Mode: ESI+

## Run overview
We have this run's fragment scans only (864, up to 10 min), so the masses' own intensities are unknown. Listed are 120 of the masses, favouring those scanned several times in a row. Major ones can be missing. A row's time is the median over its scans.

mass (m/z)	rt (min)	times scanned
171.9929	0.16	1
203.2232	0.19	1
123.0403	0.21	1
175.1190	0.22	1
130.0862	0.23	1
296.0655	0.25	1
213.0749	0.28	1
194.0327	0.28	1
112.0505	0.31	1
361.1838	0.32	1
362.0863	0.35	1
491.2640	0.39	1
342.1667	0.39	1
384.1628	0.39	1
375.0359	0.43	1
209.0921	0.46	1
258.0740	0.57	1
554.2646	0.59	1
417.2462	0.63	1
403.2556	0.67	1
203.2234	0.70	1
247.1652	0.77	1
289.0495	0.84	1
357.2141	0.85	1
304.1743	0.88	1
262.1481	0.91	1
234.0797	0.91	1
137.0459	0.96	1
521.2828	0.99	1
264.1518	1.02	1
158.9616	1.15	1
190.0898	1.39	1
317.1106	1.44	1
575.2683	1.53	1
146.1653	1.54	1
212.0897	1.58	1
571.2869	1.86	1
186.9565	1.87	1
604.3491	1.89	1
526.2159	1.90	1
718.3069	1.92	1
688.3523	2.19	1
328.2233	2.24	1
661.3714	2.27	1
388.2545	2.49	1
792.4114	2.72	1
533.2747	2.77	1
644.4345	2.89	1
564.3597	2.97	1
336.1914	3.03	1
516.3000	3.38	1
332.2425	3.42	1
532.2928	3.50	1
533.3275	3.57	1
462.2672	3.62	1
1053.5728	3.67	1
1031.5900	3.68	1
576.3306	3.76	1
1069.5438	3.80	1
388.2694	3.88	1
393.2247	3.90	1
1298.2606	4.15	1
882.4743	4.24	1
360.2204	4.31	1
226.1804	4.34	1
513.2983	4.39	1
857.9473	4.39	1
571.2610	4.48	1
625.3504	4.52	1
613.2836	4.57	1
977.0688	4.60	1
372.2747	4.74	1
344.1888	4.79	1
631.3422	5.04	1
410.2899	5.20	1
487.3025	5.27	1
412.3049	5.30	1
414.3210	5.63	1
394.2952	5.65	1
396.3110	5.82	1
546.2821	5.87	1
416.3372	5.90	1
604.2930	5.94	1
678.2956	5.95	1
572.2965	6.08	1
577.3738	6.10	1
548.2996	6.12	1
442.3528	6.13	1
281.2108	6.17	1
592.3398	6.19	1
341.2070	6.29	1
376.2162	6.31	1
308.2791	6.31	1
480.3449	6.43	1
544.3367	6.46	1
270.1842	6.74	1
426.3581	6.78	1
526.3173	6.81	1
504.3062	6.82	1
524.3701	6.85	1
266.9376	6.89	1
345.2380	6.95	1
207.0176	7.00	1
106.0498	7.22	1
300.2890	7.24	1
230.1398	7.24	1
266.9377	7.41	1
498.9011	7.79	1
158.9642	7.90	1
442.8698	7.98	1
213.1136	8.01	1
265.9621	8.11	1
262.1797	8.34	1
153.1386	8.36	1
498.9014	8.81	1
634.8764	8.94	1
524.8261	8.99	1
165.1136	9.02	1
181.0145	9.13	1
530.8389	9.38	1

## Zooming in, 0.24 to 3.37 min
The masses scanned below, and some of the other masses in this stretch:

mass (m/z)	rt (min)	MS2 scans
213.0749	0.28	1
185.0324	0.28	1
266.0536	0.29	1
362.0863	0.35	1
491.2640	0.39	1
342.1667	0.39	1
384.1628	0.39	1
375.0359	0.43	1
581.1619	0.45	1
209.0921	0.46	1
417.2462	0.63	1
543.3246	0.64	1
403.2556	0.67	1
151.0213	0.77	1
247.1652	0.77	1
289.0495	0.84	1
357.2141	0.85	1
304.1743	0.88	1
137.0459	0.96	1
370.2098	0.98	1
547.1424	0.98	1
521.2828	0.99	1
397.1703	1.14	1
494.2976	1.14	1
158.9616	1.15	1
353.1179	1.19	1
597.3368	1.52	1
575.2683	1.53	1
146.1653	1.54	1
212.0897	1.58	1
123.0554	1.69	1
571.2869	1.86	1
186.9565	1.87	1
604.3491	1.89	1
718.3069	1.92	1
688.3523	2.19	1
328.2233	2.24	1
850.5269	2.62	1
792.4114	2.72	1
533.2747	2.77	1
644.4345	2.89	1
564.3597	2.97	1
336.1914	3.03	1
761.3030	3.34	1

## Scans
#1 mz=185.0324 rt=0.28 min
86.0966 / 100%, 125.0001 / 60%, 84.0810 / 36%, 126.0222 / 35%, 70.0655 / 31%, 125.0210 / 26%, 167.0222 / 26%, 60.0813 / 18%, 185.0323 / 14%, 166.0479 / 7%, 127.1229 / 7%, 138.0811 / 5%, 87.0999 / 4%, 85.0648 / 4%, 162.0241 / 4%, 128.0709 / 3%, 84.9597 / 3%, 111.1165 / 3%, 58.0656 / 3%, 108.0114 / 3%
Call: The ion is C5H10KN2O3+. This ion alone may not settle the call. Estimated probability 0.90.
Peaks:
- 60.0813 = C3H10N+
- 70.0655 = C4H8N+
- 125.0001 = C4H6KO2+
- 167.0222 = C5H8KN2O2+
- 185.0323 = precursor

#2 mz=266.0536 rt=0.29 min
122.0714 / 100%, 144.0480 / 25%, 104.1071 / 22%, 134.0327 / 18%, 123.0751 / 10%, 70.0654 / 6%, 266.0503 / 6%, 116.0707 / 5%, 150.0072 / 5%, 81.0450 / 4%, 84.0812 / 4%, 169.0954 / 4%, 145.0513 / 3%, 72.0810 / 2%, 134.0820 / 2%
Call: Small ions: 122.0714 C6H8N3+, 70.0654 C4H8N+. No formula scored well. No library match.

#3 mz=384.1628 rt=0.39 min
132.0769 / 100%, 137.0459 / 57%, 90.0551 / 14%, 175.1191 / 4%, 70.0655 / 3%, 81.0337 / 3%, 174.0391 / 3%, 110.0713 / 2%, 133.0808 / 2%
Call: Small ions: 137.0459 C5H5N4O+, 90.0551 C3H8NO2+. No formula scored well. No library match.

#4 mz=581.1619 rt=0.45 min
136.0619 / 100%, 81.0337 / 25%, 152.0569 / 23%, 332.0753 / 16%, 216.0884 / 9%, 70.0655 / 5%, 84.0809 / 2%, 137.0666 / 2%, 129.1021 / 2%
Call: [M+H]+ of C20H25N10O9P; a weak lead is Nc1nc2c(ncn2C2CC(OP(=O)(O)OCC3OC(n4cnc5c(N)ncnc54)CC3O)C(CO)O2)c(=O)[nH]1 or something close to it. Estimated probability 0.52.
Structure candidates for C20H25N10O9P [M+H]+, most likely first:
- Nc1nc2c(ncn2C2CC(OP(=O)(O)OCC3OC(n4cnc5c(N)ncnc54)CC3O)C(CO)O2)c(=O)[nH]1, p=23%
- Nc1nc2c(ncn2C2CC(O)C(COP(=O)(O)OC3CC(n4cnc5c(N)ncnc54)OC3CO)O2)c(=O)[nH]1, p=21%
- Nc1nc2c(ncn2C2CC(O)C(COP(=O)(O)OCC3OC(n4cnc5c(N)ncnc54)CC3O)O2)c(=O)[nH]1, p=6%
- something else, p=50%
Peaks:
- 70.0655 = C4H8N+
- 81.0337 = C5H5O+
- 136.0619 = C5H6N5+
- 152.0569 = C5H6N5O+
- 216.0884 = C10H10N5O+

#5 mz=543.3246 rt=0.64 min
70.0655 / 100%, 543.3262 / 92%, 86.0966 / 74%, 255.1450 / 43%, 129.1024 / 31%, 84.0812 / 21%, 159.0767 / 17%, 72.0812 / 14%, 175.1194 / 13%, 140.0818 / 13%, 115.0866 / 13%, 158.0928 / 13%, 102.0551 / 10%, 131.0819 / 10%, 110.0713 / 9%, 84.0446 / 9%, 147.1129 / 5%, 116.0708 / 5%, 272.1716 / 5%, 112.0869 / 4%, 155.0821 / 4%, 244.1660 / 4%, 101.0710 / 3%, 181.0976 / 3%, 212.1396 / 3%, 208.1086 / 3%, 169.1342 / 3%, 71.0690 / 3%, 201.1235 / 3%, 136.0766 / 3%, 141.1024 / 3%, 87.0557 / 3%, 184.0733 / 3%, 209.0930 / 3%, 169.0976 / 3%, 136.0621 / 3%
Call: The ion is C23H43N8O7+. Estimated probability 0.94. Class: Polypeptides. A better scan would help confirm this.
Peaks:
- 70.0655 = C4H8N+
- 72.0812 = C4H10N+
- 84.0446 = C4H6NO+
- 84.0812 = C5H10N+
- 86.0966 = C5H12N+
- 102.0551 = C4H8NO2+
- 110.0713 = C5H8N3+
- 112.0869 = C5H10N3+
- 115.0866 = C5H11N2O+
- 116.0708 = C5H10NO2+
- 129.1024 = C6H13N2O+
- 131.0819 = C5H11N2O2+
- 140.0818 = C6H10N3O+
- 147.1129 = C6H15N2O2+
- 158.0928 = C6H12N3O2+
- 159.0767 = C6H11N2O3+
- 175.1194 = C6H15N4O2+
- 272.1716 = C11H22N5O3+
- 543.3262 = precursor

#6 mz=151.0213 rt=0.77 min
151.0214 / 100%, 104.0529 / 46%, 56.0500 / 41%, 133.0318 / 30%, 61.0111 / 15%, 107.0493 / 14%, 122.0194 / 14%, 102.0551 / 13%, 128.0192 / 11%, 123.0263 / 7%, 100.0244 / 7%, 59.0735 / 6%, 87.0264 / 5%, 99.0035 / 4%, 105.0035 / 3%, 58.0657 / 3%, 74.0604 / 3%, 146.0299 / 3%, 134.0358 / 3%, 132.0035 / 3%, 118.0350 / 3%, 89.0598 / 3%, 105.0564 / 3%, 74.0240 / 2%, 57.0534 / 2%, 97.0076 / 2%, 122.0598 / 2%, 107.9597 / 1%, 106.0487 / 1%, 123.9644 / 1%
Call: Ion formula probably C8H7OS+. May be an in-source fragment.

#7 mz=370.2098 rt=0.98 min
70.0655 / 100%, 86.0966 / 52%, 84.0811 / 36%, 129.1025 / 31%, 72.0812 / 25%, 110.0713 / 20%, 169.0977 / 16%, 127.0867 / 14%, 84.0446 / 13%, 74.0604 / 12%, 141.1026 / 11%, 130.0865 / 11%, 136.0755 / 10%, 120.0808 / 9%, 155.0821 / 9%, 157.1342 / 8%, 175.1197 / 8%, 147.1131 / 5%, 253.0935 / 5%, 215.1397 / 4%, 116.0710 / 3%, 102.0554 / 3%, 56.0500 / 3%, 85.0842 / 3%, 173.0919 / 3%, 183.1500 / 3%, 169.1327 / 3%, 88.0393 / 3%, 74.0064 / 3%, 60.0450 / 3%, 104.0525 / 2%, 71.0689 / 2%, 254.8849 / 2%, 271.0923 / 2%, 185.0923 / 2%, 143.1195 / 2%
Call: Ion formula probably C16H28N5O5+. This ion alone may not settle the call. Estimated probability 0.67.
Peaks:
- 70.0655 = C4H8N+
- 72.0812 = C4H10N+
- 74.0604 = C3H8NO+
- 84.0446 = C4H6NO+
- 84.0811 = C5H10N+
- 86.0966 = C5H12N+
- 110.0713 = C5H8N3+
- 120.0808 = C8H10N+
- 127.0867 = C6H11N2O+
- 129.1025 = C6H13N2O+
- 130.0865 = C6H12NO2+
- 136.0755 = C8H10NO+
- 141.1026 = C7H13N2O+
- 147.1131 = C6H15N2O2+
- 155.0821 = C7H11N2O2+
- 157.1342 = C8H17N2O+
- 169.0977 = C8H13N2O2+
- 175.1197 = C6H15N4O2+
- 253.0935 = C10H13N4O4+

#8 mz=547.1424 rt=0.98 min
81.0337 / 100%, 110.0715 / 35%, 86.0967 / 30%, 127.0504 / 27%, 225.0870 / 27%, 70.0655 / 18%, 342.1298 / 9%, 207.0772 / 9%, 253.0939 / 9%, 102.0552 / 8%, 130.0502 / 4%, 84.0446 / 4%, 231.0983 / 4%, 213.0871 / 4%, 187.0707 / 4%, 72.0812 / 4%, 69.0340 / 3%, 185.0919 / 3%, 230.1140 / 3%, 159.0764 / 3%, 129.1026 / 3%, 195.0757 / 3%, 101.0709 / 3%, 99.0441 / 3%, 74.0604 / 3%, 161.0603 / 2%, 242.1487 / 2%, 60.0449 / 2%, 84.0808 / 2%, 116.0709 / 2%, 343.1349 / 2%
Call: Small ions: 127.0504 C5H7N2O2+, 110.0715 C5H8N3+, 102.0552 C4H8NO2+, 86.0967 C5H12N+, 81.0337 C5H5O+, 70.0655 C4H8N+. Possible markers: 110.0715 (histidine immonium), 86.0967 (leucine or isoleucine immonium), 70.0655 (proline immonium). No formula scored well. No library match.

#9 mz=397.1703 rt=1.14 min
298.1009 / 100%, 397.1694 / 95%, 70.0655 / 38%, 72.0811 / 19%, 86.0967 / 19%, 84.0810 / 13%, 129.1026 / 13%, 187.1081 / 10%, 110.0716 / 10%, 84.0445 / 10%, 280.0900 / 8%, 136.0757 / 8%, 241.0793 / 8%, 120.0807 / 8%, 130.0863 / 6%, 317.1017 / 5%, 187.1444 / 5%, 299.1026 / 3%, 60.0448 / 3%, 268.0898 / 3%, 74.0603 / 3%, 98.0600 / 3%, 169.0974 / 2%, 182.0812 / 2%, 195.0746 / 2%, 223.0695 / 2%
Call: Ion formula probably C15H26N4NaO7+. This ion alone may not settle the call. Estimated probability 0.70.
Peaks:
- 70.0655 = C4H8N+
- 72.0811 = C4H10N+
- 84.0445 = C4H6NO+
- 84.0810 = C5H10N+
- 86.0967 = C5H12N+
- 110.0716 = C5H8N3+
- 120.0807 = C8H10N+
- 129.1026 = C6H13N2O+
- 130.0863 = C6H12NO2+
- 136.0757 = C8H10NO+
- 187.1081 = C8H15N2O3+
- 187.1444 = C9H19N2O2+
- 241.0793 = C8H14N2NaO5+
- 280.0900 = C10H15N3NaO5+
- 298.1009 = C10H17N3NaO6+
- 397.1694 = precursor

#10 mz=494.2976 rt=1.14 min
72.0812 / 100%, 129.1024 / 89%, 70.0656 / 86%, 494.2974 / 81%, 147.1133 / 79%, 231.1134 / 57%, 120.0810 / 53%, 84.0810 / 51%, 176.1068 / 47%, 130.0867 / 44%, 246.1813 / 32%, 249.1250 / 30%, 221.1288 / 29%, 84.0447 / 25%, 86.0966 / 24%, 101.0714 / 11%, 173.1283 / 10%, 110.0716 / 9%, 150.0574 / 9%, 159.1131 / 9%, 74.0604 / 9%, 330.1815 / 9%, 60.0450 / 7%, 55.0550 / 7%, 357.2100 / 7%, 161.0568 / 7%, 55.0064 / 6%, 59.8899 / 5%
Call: Ion formula probably C24H40N5O6+. Estimated probability 0.59.
Peaks:
- 55.0550 = C4H7+
- 60.0450 = C2H6NO+
- 70.0656 = C4H8N+
- 72.0812 = C4H10N+
- 74.0604 = C3H8NO+
- 84.0447 = C4H6NO+
- 84.0810 = C5H10N+
- 86.0966 = C5H12N+
- 101.0714 = C4H9N2O+
- 110.0716 = C5H8N3+
- 120.0810 = C8H10N+
- 129.1024 = C6H13N2O+
- 130.0867 = C6H12NO2+
- 147.1133 = C6H15N2O2+
- 159.1131 = C7H15N2O2+
- 161.0568 = C5H9N2O4+
- 173.1283 = C8H17N2O2+
- 176.1068 = C11H14NO+
- 221.1288 = C12H17N2O2+
- 231.1134 = C13H15N2O2+
- 246.1813 = C11H24N3O3+
- 330.1815 = C18H24N3O3+
- 494.2974 = precursor

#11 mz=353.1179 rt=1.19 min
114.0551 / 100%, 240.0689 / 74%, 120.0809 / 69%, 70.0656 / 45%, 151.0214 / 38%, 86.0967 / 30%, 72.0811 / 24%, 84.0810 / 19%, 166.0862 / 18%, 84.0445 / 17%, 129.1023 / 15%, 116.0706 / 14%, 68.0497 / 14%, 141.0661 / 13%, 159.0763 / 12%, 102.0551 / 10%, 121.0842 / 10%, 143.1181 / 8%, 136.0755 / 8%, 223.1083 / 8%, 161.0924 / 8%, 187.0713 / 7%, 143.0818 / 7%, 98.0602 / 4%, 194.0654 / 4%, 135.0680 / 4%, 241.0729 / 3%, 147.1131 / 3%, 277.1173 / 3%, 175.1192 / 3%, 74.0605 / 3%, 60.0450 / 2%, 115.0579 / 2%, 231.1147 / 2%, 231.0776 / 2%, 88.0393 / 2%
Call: Small ions: 161.0924 C6H13N2O3+, 159.0763 C6H11N2O3+, 143.1181 C7H15N2O+, 143.0818 C6H11N2O2+, 141.0661 C6H9N2O2+, 129.1023 C6H13N2O+, 120.0809 C8H10N+, 116.0706 C5H10NO2+, 114.0551 C5H8NO2+, 102.0551 C4H8NO2+, 86.0967 C5H12N+, 84.0810 C5H10N+, 84.0445 C4H6NO+, 72.0811 C4H10N+, 70.0656 C4H8N+, 68.0497 C4H6N+. Possible markers: 120.0809 (phenylalanine immonium), 86.0967 (leucine or isoleucine immonium), 84.0810 (lysine or pipecolate immonium). No formula scored well. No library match.

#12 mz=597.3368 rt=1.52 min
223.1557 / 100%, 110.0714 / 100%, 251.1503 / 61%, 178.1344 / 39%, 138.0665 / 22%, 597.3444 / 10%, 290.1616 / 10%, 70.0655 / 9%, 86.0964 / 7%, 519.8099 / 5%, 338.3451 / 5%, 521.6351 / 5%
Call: Small ions: 138.0665 C6H8N3O+, 110.0714 C5H8N3+, 86.0964 C5H12N+, 70.0655 C4H8N+. Possible markers: 110.0714 (histidine immonium). No formula scored well. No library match.

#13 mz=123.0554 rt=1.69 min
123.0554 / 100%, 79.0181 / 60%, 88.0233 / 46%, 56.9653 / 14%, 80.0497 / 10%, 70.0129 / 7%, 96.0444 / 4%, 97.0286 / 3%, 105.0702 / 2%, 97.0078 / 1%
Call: C6H7N2O+; most likely C6H6N2O as [M+H]+. No structure assigned. Estimated probability 0.97. Class: Pyridines and derivatives.
Structure candidates for C6H6N2O [M+H]+, most likely first:
- Nicotinamide, NC(=O)c1cccnc1, p=42%
- something else, p=58%
Peaks:
- 79.0181 = C5H3O+
- 80.0497 = C5H6N+
- 96.0444 = C5H6NO+
- 123.0554 = precursor

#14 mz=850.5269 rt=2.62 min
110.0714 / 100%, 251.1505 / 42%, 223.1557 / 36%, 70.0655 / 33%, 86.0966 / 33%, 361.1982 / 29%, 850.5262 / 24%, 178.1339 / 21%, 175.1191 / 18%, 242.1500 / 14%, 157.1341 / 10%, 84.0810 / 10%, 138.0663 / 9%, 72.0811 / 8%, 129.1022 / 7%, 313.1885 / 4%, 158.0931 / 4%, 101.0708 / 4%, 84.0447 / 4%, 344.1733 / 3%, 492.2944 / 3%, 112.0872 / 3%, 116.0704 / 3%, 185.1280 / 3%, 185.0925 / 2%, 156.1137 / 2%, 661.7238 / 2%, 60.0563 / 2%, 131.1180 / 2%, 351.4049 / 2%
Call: Small ions: 157.1341 C8H17N2O+, 138.0663 C6H8N3O+, 129.1022 C6H13N2O+, 110.0714 C5H8N3+, 86.0966 C5H12N+, 84.0810 C5H10N+, 72.0811 C4H10N+, 70.0655 C4H8N+. Possible markers: 110.0714 (histidine immonium), 86.0966 (leucine or isoleucine immonium), 70.0655 (proline immonium). No formula scored well. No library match.

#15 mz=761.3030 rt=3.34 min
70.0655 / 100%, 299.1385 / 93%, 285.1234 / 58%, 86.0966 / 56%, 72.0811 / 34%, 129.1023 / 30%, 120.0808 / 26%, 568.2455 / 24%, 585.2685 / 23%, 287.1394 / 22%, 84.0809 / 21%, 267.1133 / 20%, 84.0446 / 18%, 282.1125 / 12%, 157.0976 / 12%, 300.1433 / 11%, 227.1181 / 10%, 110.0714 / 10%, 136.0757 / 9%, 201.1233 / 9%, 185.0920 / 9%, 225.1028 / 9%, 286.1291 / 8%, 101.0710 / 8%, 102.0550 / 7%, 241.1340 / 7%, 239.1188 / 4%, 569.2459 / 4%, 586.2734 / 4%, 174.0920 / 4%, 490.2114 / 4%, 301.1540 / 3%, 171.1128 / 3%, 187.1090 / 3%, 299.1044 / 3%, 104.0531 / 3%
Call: [M+H]+ of C39H44N4O12; a weak lead is C=CC1=C(C)C(=CC2=NC(Cc3[nH]c(C=C4NC(=O)C(C)=C4C=C)c(C)c3CCC(=O)OC3OC(C(=O)O)C(O)C(O)C3O)C(CCC(=O)O)=C2C)NC1=O or something close to it. Estimated probability 0.50.
Structure candidates for C39H44N4O12 [M+H]+, most likely first:
- C=CC1=C(C)C(=CC2=NC(Cc3[nH]c(C=C4NC(=O)C(C)=C4C=C)c(C)c3CCC(=O)OC3OC(C(=O)O)C(O)C(O)C3O)C(CCC(=O)O)=C2C)NC1=O, p=24%
- Bilirubin glucuronide, C=CC1=C(C)C(=Cc2[nH]c(Cc3[nH]c(C=C4NC(=O)C(C)=C4C=C)c(C)c3CCC(=O)O)c(CCC(=O)OC3OC(C(=O)O)C(O)C(O)C3O)c2C)NC1=O, p=21%
- C=CC1=C(C)C(=Cc2[nH]c(Cc3[nH]c(C=C4NC(=O)C(C)=C4C=C)c(C)c3CCC(=O)OC3C(O)C(O)OC(C(=O)O)C3O)c(CCC(=O)O)c2C)NC1=O, p=4%
- C=CC1=C(C)C(=Cc2[nH]c(Cc3[nH]c(C=C4NC(=O)C(C)=C4C=C)c(C)c3CCC(=O)O)c(CCC(=O)OC3C(O)C(O)OC(C(=O)O)C3O)c2C)NC1=O, p=4%
- something else, p=47%
Peaks:
- 70.0655 = C4H8N+
- 72.0811 = C4H10N+
- 84.0446 = C4H6NO+
- 84.0809 = C5H10N+
- 86.0966 = C5H12N+
- 101.0710 = C4H9N2O+
- 102.0550 = C4H8NO2+
- 110.0714 = C5H8N3+
- 120.0808 = C8H10N+
- 129.1023 = C6H13N2O+
- 136.0757 = C8H10NO+
- 157.0976 = C7H13N2O2+
- 185.0920 = C8H13N2O3+
- 201.1233 = C9H17N2O3+
- 225.1028 = C14H13N2O+
- 227.1181 = C14H15N2O+
- 239.1188 = C15H15N2O+
- 241.1340 = C15H17N2O+
- 267.1133 = C16H15N2O2+
- 282.1125 = C17H16NO3+
- 285.1234 = C16H17N2O3+
- 287.1394 = C16H19N2O3+
- 299.1385 = C17H19N2O3+
- 568.2455 = C33H34N3O6+

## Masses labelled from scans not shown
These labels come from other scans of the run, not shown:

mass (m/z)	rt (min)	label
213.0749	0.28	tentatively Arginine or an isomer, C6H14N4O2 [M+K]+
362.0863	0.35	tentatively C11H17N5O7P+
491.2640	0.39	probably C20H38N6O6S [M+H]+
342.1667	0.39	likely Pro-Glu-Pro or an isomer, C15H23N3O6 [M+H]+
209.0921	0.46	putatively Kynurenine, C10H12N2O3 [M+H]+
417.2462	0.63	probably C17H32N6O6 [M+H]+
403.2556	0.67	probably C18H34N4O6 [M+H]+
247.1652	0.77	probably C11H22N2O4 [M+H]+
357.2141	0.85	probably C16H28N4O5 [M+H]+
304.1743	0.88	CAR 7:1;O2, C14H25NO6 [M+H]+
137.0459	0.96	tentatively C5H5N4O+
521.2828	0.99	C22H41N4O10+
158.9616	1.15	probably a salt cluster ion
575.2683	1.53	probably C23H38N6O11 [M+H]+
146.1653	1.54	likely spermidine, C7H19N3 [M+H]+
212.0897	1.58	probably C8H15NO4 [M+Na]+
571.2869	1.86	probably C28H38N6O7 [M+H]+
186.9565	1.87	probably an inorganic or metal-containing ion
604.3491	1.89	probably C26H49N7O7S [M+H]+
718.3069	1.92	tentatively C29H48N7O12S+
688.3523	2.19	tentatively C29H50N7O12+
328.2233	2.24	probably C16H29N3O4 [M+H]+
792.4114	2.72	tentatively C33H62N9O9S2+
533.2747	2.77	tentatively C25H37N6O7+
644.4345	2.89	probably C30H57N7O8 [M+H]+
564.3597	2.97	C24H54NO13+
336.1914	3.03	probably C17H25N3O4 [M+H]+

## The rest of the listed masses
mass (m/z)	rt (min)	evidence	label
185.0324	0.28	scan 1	probably C5H10KN2O3+
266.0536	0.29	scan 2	unassigned
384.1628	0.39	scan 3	unassigned
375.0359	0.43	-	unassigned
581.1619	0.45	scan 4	tentatively Nc1nc2c(ncn2C2CC(OP(=O)(O)OCC3OC(n4cnc5c(N)ncnc54)CC3O)C(CO)O2)c(=O)[nH]1 or an isomer, C20H25N10O9P [M+H]+
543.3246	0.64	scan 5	probably C23H43N8O7+
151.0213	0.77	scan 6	tentatively C8H7OS+
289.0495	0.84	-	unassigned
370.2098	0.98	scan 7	tentatively C16H28N5O5+
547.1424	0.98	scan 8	unassigned
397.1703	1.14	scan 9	tentatively C15H26N4NaO7+
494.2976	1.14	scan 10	tentatively C24H40N5O6+
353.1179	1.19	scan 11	unassigned
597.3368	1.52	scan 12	unassigned
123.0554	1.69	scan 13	probably C6H6N2O [M+H]+
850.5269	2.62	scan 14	unassigned
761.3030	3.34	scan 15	tentatively C=CC1=C(C)C(=CC2=NC(Cc3[nH]c(C=C4NC(=O)C(C)=C4C=C)c(C)c3CCC(=O)OC3OC(C(=O)O)C(O)C(O)C3O)C(CCC(=O)O)=C2C)NC1=O or an isomer, C39H44N4O12 [M+H]+